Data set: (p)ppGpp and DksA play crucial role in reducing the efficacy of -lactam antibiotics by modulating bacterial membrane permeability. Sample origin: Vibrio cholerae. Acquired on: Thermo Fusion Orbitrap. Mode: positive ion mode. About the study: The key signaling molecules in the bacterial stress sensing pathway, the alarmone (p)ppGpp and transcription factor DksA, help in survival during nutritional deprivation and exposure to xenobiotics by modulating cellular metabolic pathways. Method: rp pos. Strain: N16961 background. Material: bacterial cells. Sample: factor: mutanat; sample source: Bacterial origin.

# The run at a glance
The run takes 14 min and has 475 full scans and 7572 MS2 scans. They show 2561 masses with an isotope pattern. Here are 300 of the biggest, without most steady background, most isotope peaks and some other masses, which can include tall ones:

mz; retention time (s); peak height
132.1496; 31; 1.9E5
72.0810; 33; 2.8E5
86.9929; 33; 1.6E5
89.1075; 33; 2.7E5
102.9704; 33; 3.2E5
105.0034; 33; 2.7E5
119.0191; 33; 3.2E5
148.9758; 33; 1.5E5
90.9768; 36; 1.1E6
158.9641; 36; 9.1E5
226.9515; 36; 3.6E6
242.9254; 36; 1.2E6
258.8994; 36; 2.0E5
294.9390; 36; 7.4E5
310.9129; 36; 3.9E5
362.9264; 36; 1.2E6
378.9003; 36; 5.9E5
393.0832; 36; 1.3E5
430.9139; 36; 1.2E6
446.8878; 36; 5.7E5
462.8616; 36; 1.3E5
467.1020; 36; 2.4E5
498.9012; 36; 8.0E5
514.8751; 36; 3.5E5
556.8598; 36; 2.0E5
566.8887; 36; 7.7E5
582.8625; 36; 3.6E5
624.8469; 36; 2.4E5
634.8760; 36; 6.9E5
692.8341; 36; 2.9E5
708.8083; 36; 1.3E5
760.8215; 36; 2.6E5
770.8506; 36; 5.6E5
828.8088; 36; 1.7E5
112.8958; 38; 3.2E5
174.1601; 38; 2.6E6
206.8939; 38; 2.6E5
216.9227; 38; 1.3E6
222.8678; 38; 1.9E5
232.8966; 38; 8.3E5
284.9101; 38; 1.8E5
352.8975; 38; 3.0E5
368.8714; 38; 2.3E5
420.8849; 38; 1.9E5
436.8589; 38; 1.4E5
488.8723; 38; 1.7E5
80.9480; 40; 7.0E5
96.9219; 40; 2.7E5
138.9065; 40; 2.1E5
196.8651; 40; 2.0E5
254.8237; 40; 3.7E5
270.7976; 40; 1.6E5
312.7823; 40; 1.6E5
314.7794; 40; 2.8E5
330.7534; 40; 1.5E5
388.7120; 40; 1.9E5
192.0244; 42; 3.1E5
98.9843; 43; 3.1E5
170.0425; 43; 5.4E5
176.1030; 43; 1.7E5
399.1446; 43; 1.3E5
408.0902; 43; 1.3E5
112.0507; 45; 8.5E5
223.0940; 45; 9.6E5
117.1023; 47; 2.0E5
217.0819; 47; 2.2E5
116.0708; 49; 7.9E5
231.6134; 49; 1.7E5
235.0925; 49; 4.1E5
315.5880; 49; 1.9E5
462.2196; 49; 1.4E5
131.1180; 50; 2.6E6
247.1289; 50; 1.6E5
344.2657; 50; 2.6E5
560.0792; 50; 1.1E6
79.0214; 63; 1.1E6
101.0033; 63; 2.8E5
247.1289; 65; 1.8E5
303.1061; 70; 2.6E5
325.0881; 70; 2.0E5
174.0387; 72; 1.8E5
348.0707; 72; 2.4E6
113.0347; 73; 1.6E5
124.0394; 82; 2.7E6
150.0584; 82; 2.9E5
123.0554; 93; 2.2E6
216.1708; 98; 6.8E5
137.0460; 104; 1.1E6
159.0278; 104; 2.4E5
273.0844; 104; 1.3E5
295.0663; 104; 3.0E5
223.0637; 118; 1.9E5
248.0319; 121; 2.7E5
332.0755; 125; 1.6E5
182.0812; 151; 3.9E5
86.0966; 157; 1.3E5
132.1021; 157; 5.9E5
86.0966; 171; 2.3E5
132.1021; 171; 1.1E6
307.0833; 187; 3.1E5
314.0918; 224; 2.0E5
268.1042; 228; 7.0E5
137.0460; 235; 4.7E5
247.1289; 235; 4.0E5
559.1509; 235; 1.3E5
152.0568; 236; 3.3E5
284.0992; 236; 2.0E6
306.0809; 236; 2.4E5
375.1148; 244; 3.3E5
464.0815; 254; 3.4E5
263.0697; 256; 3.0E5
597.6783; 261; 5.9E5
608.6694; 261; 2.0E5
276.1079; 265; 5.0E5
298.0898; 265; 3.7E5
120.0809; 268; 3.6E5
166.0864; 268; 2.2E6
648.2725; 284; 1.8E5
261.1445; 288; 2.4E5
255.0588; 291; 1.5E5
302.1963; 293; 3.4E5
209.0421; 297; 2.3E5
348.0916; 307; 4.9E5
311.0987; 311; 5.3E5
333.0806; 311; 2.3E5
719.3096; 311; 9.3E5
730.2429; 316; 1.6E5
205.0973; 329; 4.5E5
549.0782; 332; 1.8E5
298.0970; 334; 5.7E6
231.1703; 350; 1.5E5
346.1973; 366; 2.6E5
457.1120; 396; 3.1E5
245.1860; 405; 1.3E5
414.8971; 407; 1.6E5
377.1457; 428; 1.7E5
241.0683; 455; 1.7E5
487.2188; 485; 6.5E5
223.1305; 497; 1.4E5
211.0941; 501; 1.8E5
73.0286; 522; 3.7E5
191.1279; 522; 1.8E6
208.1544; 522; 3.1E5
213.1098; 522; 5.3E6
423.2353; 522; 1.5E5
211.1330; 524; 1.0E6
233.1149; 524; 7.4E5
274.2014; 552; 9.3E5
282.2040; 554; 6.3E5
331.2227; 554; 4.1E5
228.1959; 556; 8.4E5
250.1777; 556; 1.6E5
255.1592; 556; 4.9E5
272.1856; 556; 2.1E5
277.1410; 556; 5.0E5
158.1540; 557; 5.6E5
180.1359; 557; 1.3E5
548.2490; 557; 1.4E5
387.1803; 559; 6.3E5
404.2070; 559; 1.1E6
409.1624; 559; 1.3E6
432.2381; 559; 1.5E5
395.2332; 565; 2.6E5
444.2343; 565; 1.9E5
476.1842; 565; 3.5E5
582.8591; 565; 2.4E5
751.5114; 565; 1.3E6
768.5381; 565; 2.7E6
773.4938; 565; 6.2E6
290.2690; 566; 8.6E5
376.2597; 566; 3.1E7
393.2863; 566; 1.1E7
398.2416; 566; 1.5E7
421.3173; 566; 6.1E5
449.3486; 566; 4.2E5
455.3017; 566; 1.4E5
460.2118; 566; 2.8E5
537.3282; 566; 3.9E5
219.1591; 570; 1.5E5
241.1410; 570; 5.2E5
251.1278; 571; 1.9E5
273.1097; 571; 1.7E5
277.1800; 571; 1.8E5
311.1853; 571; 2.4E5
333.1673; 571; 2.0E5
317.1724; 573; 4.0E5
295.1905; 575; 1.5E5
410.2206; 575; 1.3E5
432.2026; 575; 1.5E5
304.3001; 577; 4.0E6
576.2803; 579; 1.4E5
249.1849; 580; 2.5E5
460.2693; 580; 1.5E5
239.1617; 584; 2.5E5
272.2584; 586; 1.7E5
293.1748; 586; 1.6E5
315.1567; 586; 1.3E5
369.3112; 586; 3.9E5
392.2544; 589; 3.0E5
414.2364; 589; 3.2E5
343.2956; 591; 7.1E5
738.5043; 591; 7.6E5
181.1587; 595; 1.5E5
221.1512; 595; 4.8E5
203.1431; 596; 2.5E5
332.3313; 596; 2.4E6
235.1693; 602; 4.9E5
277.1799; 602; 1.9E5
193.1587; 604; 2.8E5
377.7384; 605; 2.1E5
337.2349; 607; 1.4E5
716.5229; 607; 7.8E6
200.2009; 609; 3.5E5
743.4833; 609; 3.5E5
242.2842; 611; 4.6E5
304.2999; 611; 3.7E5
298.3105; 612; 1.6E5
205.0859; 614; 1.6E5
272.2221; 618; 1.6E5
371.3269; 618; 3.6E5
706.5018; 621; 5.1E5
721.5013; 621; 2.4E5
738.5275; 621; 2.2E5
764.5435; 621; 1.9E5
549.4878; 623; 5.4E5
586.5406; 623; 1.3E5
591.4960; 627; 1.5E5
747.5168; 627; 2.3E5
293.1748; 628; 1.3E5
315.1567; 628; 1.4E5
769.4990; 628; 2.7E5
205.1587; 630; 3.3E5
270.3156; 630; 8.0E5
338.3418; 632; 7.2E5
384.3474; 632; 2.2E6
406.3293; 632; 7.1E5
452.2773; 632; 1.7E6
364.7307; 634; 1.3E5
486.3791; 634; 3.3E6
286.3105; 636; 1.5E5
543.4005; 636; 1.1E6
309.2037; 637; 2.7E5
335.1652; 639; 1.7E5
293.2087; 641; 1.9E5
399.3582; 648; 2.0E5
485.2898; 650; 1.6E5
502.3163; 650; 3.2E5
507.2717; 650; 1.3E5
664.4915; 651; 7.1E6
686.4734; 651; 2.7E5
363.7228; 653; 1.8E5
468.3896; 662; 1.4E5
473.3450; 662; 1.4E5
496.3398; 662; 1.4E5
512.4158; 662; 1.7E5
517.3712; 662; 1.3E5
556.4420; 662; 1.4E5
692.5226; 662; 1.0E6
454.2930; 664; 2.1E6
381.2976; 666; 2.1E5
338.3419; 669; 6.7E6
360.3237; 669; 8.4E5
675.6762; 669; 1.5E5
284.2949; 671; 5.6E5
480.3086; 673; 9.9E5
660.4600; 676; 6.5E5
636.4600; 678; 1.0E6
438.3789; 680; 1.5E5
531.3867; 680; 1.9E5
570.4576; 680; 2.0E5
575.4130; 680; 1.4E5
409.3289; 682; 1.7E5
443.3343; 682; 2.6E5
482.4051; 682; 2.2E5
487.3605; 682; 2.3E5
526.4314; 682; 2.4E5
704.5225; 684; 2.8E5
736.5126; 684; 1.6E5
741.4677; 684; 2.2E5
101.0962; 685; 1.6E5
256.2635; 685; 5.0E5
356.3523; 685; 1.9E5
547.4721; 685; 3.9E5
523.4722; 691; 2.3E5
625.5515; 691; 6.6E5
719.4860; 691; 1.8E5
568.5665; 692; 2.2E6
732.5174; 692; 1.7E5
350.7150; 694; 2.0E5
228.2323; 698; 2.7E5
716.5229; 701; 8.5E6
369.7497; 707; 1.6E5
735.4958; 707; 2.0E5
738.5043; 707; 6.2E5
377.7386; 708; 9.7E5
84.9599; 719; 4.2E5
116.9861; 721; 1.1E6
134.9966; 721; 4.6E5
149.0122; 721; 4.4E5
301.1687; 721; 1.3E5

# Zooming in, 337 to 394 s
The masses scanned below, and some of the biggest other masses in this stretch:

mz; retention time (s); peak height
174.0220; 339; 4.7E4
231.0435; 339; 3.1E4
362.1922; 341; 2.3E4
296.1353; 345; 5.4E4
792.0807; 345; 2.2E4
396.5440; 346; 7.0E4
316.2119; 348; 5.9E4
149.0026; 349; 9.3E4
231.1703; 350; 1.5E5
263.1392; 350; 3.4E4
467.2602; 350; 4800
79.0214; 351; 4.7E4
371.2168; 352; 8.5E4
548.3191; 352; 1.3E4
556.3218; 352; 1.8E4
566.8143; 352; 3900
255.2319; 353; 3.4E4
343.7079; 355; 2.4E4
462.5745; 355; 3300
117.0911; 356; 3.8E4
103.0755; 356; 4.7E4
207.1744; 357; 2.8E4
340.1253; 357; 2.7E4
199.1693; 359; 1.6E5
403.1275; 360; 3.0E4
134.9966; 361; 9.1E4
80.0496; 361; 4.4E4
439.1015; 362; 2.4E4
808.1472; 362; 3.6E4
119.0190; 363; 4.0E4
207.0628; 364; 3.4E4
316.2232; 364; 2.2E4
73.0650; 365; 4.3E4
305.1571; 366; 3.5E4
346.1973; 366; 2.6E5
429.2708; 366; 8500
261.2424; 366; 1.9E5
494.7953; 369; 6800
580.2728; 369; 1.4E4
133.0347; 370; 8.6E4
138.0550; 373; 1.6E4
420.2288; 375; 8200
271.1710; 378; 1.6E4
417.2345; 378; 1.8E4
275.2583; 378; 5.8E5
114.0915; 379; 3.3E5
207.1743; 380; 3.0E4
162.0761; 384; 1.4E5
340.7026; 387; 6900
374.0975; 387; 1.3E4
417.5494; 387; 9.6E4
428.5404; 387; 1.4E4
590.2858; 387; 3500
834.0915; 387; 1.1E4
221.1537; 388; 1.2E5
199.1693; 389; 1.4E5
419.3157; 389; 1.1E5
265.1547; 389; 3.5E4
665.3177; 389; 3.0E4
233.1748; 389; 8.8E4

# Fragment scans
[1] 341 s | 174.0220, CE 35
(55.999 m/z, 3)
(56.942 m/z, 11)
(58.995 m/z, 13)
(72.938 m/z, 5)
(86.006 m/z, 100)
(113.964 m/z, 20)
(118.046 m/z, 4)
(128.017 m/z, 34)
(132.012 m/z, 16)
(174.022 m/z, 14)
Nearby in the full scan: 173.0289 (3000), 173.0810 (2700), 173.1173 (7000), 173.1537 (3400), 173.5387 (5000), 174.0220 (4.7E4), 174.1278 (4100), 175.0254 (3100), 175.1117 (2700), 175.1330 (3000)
C6H8NO3S+; most likely C6H7NO3S as [M+H]+. No structure assigned. (p = 0.71).
Structure candidates for C6H7NO3S [M+H]+, most likely first:
  CC(=O)C1=NC(C(=O)O)CS1 (in silico) (0.16)
  7-oxo-4-thia-1-azabicyclo[3.2.0]heptane-2-carboxylic acid, O=C(O)C1CSC2CC(=O)N21 (0.10)
  7-oxo-3-thia-1-azabicyclo[3.2.0]heptane-2-carboxylic acid, O=C(O)C1SCC2CC(=O)N21 (0.04)
  something else (0.70)
Peak assignments:
  174.022 = C6H8NO3S+ (precursor)
  132.012 = C4H6NO2S+
  128.017 = C5H6NOS+
  113.964 = C3NO2S+
  86.006 = C3H4NS+
  58.995 = C2H3S+

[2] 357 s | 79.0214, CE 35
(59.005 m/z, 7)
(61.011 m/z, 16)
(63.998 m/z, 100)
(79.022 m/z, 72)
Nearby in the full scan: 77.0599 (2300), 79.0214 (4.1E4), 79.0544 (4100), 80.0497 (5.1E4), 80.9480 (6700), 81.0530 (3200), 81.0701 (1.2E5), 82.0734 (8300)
The ion is C2H7OS+. (p = 0.99).
Structure candidates for C2H6OS [M+H]+, most likely first:
  Dimethyl sulfoxide, C[S+](C)[O-] (0.07)
  2-Mercaptoethanol, OCCS (0.04)
  something else (0.89)
Peak assignments:
  79.022 = C2H7OS+ (precursor)
  61.011 = C2H5S+

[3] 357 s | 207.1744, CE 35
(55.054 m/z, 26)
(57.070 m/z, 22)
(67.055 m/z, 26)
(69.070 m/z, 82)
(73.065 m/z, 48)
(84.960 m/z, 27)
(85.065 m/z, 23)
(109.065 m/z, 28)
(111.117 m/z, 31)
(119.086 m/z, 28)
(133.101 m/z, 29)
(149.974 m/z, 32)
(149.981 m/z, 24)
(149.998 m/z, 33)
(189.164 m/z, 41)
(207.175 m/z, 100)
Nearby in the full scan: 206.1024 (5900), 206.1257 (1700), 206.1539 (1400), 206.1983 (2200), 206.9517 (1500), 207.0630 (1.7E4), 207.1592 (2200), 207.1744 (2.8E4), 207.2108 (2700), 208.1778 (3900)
The ion is C14H23O+. (p = 0.99).
Peak assignments:
  207.175 = C14H23O+ (precursor)
  189.164 = C14H21+
  133.101 = C10H13+
  119.086 = C9H11+
  111.117 = C8H15+
  109.065 = C7H9O+
  85.065 = C5H9O+
  73.065 = C4H9O+
  69.070 = C5H9+
  67.055 = C5H7+
  57.070 = C4H9+
  55.054 = C4H7+

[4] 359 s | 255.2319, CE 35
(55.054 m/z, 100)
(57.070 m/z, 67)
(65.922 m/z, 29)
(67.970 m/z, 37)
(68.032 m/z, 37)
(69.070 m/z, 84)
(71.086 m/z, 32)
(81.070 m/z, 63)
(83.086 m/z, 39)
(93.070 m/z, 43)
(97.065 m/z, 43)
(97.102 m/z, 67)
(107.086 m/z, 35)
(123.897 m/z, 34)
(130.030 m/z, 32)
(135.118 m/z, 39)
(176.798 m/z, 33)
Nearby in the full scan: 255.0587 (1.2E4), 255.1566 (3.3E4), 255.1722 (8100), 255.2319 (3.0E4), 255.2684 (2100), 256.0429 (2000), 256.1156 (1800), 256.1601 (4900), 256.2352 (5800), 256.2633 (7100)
C16H31O2+; most likely C16H30O2 as [M+H]+. No structure assigned. (p = 0.79) The spectrum may be mixed.
Peak assignments:
  135.118 = C10H15+
  107.086 = C8H11+
  97.102 = C7H13+
  97.065 = C6H9O+
  93.070 = C7H9+
  83.086 = C6H11+
  81.070 = C6H9+
  71.086 = C5H11+
  69.070 = C5H9+
  57.070 = C4H9+
  55.054 = C4H7+

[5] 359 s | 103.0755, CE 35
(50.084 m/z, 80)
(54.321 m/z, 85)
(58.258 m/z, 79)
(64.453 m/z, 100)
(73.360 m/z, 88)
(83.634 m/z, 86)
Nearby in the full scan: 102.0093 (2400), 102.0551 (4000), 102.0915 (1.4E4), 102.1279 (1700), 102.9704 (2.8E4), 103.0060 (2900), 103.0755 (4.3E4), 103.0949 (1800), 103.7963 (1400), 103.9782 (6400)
The ion is C5H11O2+. This scan alone may not settle the call. Much of the strong signal is not assigned to this ion.

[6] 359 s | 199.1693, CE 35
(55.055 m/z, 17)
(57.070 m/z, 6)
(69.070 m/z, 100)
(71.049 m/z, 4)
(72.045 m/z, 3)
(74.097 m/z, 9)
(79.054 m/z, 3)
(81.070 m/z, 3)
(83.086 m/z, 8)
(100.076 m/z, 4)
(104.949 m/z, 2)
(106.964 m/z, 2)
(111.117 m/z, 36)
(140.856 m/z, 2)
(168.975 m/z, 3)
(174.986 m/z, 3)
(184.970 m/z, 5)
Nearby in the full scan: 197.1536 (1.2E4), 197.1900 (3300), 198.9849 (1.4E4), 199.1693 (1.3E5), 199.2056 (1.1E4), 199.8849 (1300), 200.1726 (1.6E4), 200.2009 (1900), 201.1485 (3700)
C12H23O2+; most likely C12H22O2 as [M+H]+. No structure assigned. (p = 0.87).
Peak assignments:
  111.117 = C8H15+
  83.086 = C6H11+
  71.049 = C4H7O+
  69.070 = C5H9+
  57.070 = C4H9+
  55.055 = C4H7+

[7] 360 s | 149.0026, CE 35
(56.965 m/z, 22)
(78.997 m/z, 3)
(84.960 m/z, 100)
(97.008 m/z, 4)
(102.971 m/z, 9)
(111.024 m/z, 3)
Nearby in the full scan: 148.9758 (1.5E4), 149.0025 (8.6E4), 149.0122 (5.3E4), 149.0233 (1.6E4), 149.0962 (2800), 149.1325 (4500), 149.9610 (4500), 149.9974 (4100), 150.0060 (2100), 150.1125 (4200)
Probably not a sample metabolite as such: calcium adduct ion, CaC5H5N2O+. (p = 0.70) The spectrum may be mixed.

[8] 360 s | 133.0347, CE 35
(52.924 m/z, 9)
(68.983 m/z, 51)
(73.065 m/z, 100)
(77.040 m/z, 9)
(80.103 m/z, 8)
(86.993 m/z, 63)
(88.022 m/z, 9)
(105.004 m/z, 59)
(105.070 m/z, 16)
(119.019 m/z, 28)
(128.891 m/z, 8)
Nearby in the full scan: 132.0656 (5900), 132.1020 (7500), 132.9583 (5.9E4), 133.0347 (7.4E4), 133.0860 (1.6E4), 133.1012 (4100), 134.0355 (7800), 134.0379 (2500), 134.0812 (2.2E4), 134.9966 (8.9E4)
Probably not a sample metabolite as such: magnesium adduct ion, MgC3H9O4+. (p = 0.97) The spectrum may be mixed.

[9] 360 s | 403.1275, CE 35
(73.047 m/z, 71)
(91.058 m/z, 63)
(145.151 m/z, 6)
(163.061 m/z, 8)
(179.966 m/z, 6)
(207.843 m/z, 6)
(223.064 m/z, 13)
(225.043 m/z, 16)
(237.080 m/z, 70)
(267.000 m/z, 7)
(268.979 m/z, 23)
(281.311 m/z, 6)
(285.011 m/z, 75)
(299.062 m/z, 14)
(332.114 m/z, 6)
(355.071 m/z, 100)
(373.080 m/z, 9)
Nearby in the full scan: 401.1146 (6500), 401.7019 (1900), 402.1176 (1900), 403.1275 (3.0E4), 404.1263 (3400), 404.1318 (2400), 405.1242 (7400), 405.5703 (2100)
Reads as siloxane background ion. (p = 0.95)

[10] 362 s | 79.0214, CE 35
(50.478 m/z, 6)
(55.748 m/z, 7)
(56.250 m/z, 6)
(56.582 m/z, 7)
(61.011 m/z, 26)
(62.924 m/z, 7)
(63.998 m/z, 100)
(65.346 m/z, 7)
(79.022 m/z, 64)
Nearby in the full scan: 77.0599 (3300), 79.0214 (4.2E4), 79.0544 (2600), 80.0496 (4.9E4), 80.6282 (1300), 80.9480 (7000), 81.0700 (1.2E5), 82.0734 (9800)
Tentatively Dimethyl sulfoxide, C[S+](C)[O-] or a related isomer (C2H6OS, [M+H]+). (p = 0.52).
Structure candidates for C2H6OS [M+H]+, most likely first:
  Dimethyl sulfoxide, C[S+](C)[O-] (0.41)
  2-Mercaptoethanol, OCCS (0.16)
  1-sulfanylethanol, CC(O)S (0.06)
  something else (0.37)
Peak assignments:
  79.022 = C2H7OS+ (precursor)
  61.011 = C2H5S+

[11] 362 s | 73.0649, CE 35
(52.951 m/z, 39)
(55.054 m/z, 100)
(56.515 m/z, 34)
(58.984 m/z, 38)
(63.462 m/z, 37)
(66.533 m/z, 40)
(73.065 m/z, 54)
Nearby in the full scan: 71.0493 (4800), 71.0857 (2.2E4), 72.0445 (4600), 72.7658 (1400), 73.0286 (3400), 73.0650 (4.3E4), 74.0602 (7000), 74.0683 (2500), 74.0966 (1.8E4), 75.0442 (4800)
C4H9O+; most likely C4H8O as [M+H]+. No structure assigned. Much of the strong signal is not assigned to this ion.

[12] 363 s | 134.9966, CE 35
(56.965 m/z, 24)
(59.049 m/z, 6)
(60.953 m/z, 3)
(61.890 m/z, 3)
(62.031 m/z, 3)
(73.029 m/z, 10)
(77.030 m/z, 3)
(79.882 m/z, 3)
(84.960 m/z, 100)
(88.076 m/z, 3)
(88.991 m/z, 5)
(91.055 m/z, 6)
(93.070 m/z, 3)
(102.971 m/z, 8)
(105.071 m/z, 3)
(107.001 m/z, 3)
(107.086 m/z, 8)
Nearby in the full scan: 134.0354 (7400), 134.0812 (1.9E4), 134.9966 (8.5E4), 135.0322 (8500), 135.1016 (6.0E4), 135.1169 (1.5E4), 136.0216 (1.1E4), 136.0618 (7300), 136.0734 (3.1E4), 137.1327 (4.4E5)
Probably not a sample metabolite as such: calcium adduct ion, CaC2H7O4+. (p = 0.78) The spectrum may be mixed.

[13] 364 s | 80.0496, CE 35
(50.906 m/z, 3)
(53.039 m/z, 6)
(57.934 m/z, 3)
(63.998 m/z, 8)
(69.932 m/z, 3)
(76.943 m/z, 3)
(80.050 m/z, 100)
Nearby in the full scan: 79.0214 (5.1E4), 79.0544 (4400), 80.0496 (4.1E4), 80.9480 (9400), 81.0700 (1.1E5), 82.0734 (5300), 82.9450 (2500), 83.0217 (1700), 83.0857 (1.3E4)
The ion is C5H6N+. This scan alone may not settle the call.

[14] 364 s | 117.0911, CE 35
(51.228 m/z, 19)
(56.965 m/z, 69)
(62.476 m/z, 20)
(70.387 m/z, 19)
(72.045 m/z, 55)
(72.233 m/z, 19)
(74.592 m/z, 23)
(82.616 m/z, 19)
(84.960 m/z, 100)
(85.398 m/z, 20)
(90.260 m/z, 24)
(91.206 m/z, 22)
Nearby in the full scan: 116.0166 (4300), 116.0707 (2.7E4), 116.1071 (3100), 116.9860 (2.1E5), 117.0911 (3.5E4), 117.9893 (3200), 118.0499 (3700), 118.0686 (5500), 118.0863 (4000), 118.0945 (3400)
C6H13O2+; most likely C6H12O2 as [M+H]+. No structure assigned. Much of the strong signal is not assigned to this ion. The spectrum may be mixed.

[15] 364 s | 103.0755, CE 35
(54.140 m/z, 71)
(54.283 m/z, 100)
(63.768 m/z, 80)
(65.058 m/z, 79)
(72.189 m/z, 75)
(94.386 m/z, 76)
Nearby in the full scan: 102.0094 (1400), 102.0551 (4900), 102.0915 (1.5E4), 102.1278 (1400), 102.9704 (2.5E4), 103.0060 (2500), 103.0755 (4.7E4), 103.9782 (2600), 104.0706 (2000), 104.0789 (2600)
Ion formula probably C5H11O2+. This scan alone may not settle the call. Much of the strong signal is not assigned to this ion.

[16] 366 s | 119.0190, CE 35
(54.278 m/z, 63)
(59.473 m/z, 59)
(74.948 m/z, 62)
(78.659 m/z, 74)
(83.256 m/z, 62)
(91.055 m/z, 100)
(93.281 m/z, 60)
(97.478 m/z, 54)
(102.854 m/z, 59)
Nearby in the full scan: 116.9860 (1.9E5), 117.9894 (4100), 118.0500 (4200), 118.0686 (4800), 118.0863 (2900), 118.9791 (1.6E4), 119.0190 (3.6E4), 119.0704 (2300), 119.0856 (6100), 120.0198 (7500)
Probably not a sample metabolite as such: magnesium adduct ion, MgC2H7O4+. This scan alone may not settle the call. (p = 0.73)

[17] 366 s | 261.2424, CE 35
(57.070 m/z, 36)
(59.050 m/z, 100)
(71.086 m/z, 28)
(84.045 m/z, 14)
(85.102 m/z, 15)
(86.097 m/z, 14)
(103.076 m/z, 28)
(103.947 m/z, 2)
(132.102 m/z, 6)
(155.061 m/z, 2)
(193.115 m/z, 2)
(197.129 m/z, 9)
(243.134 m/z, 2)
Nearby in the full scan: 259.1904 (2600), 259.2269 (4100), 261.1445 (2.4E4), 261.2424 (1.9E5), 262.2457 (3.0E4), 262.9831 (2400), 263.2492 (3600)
By mass alone: 103.076 C5H11O2+, 85.102 C6H13+, 71.086 C5H11+, 59.050 C3H7O+, 57.070 C4H9+. No confident formula. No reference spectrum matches.

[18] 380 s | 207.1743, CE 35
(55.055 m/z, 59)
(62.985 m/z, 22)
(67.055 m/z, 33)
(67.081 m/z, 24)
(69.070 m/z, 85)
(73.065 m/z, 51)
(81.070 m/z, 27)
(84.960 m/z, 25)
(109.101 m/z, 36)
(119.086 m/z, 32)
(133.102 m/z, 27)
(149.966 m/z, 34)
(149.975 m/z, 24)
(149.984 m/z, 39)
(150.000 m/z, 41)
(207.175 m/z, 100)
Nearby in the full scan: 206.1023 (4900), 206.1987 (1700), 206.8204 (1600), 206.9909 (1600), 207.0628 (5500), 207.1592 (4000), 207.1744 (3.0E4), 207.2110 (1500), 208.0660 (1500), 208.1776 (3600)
Ion formula probably C14H23O+. (p = 0.89).
Peak assignments:
  207.175 = C14H23O+ (precursor)
  133.102 = C10H13+
  119.086 = C9H11+
  109.101 = C8H13+
  81.070 = C6H9+
  73.065 = C4H9O+
  69.070 = C5H9+
  67.055 = C5H7+
  55.055 = C4H7+

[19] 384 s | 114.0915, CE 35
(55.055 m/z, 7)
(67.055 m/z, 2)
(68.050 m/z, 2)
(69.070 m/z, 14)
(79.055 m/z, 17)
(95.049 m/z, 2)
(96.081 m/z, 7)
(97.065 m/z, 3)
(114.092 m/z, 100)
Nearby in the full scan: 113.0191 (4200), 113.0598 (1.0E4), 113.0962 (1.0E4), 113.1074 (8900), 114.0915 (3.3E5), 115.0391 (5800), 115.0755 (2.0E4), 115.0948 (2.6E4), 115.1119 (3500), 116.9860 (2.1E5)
The ion is C6H12NO+. (p = 1.00).
Peak assignments:
  114.092 = C6H12NO+ (precursor)
  97.065 = C6H9O+
  96.081 = C6H10N+
  79.055 = C6H7+
  69.070 = C5H9+
  68.050 = C4H6N+
  67.055 = C5H7+
  55.055 = C4H7+

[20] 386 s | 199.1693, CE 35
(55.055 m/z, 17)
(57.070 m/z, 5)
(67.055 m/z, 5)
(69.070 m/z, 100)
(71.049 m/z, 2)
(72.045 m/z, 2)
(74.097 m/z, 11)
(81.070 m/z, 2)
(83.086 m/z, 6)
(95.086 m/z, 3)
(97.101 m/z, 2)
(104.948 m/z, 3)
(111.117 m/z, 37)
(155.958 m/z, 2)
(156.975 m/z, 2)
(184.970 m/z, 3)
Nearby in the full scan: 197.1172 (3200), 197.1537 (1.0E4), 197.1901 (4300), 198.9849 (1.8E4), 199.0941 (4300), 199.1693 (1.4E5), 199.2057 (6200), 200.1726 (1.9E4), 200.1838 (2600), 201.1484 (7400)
The ion is C12H23O2+. (p = 1.00).
Peak assignments:
  111.117 = C8H15+
  83.086 = C6H11+
  69.070 = C5H9+
  67.055 = C5H7+
  57.070 = C4H9+
  55.055 = C4H7+

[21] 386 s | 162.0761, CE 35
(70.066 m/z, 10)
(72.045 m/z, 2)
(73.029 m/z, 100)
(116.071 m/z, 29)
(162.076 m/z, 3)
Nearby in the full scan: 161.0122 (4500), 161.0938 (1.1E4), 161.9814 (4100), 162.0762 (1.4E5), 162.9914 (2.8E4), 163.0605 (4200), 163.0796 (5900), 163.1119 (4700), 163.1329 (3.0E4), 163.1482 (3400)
The ion is C6H12NO4+. (p = 0.99).
Peak assignments:
  162.076 = C6H12NO4+ (precursor)
  116.071 = C5H10NO2+
  73.029 = C3H5O2+
  70.066 = C4H8N+

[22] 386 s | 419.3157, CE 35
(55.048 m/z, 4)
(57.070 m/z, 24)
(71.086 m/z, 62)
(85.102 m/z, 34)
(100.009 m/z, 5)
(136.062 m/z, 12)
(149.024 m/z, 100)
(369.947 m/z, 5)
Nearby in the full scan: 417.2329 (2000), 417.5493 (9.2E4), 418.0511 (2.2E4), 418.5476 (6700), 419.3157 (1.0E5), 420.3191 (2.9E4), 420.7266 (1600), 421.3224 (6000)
C26H43O4+ fits the precursor's mass; [M+H]+ of C26H42O4. Structure not assigned.
Peak assignments:
  149.024 = C8H5O3+
  85.102 = C6H13+
  71.086 = C5H11+
  57.070 = C4H9+

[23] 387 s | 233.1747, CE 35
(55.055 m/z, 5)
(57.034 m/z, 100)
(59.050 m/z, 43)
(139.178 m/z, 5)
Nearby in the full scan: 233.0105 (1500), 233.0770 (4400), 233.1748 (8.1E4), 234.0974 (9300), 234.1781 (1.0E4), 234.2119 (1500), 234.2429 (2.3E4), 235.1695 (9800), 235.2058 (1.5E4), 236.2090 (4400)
The ion is C12H25O4+. (p = 0.95).
Peak assignments:
  59.050 = C3H7O+
  57.034 = C3H5O+
  55.055 = C4H7+

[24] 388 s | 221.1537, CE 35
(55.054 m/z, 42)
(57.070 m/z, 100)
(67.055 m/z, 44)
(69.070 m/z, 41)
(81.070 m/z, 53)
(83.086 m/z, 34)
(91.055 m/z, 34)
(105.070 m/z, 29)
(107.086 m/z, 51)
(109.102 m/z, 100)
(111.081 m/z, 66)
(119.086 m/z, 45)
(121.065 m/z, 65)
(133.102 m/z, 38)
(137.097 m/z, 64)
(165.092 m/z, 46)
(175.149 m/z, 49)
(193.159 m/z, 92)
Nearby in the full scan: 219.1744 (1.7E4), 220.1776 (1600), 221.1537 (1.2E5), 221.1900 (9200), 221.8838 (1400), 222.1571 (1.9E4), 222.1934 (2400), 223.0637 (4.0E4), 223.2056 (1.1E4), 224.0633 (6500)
The ion is C14H21O2+. (p = 1.00).
Peak assignments:
  193.159 = C13H21O+
  175.149 = C13H19+
  165.092 = C10H13O2+
  137.097 = C9H13O+
  133.102 = C10H13+
  121.065 = C8H9O+
  119.086 = C9H11+
  111.081 = C7H11O+
  109.102 = C8H13+
  107.086 = C8H11+
  105.070 = C8H9+
  91.055 = C7H7+
  83.086 = C6H11+
  81.070 = C6H9+
  69.070 = C5H9+
  67.055 = C5H7+
  57.070 = C4H9+
  55.054 = C4H7+

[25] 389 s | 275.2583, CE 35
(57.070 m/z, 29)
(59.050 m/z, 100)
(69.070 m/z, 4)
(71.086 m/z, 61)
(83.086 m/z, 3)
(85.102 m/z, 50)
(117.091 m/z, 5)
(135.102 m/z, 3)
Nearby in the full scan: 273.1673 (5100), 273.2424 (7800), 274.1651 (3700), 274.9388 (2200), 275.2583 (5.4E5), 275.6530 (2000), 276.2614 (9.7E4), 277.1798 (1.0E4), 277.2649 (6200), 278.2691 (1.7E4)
C16H35O3+; most likely C16H34O3 as [M+H]+. No structure assigned. (p = 0.99).
Structure candidates for C16H34O3 [M+H]+, most likely first:
  1-(1-decoxypropan-2-yloxy)propan-2-ol, CCCCCCCCCCOCC(C)OCC(C)O (0.11)
  CC(C)CCCC(C)CCOCC(C)OCC(C)O (in silico) (0.08)
  something else (0.81)
Peak assignments:
  117.091 = C6H13O2+
  85.102 = C6H13+
  71.086 = C5H11+
  59.050 = C3H7O+
  57.070 = C4H9+

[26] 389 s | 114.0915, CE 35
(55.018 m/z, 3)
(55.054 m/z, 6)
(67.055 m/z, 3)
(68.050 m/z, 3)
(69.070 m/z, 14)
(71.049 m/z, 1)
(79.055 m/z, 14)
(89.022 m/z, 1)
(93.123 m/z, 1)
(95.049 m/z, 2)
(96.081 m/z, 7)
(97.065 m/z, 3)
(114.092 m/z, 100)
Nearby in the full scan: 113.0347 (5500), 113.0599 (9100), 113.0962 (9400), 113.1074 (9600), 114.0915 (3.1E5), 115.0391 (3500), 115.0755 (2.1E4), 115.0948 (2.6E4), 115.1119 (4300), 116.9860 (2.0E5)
The ion is C6H12NO+. (p = 1.00).
Peak assignments:
  114.092 = C6H12NO+ (precursor)
  97.065 = C6H9O+
  96.081 = C6H10N+
  79.055 = C6H7+
  71.049 = C4H7O+
  69.070 = C5H9+
  68.050 = C4H6N+
  67.055 = C5H7+
  55.054 = C4H7+
  55.018 = C3H3O+

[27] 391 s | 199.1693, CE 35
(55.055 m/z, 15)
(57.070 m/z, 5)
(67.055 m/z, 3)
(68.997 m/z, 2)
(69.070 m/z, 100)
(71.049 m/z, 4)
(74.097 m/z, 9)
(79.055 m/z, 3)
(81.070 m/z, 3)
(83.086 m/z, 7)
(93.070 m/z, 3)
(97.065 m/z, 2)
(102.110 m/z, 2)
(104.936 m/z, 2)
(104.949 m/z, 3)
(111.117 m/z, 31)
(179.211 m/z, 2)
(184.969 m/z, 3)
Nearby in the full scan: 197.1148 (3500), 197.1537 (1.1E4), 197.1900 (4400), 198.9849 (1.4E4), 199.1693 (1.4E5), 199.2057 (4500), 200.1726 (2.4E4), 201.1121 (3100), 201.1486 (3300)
The ion is C12H23O2+. (p = 1.00).
Peak assignments:
  111.117 = C8H15+
  83.086 = C6H11+
  69.070 = C5H9+
  57.070 = C4H9+
  55.055 = C4H7+

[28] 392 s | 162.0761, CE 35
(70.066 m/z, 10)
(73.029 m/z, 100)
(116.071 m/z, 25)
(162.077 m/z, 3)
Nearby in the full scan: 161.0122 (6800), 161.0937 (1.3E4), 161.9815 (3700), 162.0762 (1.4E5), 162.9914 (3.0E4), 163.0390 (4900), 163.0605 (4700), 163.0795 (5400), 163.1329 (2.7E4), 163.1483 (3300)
The ion is C6H12NO4+. (p = 0.99).
Peak assignments:
  162.077 = C6H12NO4+ (precursor)
  116.071 = C5H10NO2+
  73.029 = C3H5O2+
  70.066 = C4H8N+

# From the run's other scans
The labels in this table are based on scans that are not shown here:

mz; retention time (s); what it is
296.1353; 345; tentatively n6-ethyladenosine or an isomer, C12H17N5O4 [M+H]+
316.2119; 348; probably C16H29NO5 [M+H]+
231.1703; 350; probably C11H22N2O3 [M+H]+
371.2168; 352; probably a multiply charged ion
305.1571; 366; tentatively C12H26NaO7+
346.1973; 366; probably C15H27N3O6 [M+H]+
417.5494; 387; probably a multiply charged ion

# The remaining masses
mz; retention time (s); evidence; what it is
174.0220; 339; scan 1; probably C6H7NO3S [M+H]+
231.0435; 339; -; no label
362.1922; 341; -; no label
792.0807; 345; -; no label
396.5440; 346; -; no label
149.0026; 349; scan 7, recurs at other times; probably a calcium adduct ion (perhaps background, or a peak's tail)
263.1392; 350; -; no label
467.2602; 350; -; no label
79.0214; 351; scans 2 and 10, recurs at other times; tentatively Dimethyl sulfoxide or an isomer, C2H6OS [M+H]+, usually a lab contaminant (perhaps background, or a peak's tail)
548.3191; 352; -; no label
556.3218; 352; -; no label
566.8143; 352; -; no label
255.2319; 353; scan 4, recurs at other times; probably C16H30O2 [M+H]+ (the spectrum may be mixed) (perhaps background, or a peak's tail)
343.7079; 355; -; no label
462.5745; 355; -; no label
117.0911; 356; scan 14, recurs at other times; probably C6H12O2 [M+H]+ (the spectrum may be mixed) (perhaps background, or a peak's tail)
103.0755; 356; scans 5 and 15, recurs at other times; probably C5H11O2+ (the spectrum may be mixed) (perhaps background, or a peak's tail)
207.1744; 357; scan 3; C14H23O+
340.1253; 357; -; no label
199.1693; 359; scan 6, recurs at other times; probably C12H22O2 [M+H]+ (perhaps background, or a peak's tail)
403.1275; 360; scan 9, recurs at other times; probably a siloxane background ion (perhaps background, or a peak's tail)
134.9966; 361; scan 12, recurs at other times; probably a calcium adduct ion (perhaps background, or a peak's tail)
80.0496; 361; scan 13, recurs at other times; probably C5H6N+ (perhaps background, or a peak's tail)
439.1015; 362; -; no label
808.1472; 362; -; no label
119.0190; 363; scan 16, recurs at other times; probably a magnesium adduct ion (perhaps background, or a peak's tail)
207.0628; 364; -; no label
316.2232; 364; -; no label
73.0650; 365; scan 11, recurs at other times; probably C4H8O [M+H]+ (the spectrum may be mixed) (perhaps background, or a peak's tail)
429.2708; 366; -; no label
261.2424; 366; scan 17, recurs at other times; no label (perhaps background, or a peak's tail)
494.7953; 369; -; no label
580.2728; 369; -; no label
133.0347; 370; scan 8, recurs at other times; probably a magnesium adduct ion (perhaps background, or a peak's tail)
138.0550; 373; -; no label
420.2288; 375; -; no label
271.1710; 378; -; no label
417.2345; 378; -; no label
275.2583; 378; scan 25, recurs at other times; probably C16H34O3 [M+H]+ (perhaps background, or a peak's tail)
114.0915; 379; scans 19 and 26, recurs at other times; C6H12NO+ (perhaps background, or a peak's tail)
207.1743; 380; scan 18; tentatively C14H23O+
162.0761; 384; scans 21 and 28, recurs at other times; C6H12NO4+ (perhaps background, or a peak's tail)
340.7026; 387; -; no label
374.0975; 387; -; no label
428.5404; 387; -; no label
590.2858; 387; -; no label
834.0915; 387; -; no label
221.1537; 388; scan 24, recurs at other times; C14H21O2+ (perhaps background, or a peak's tail)
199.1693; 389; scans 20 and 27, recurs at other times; C12H23O2+ (perhaps background, or a peak's tail)
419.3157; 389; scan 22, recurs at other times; probably C26H42O4 [M+H]+ (perhaps background, or a peak's tail)
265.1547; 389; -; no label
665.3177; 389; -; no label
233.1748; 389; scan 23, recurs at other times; C12H25O4+ (perhaps background, or a peak's tail)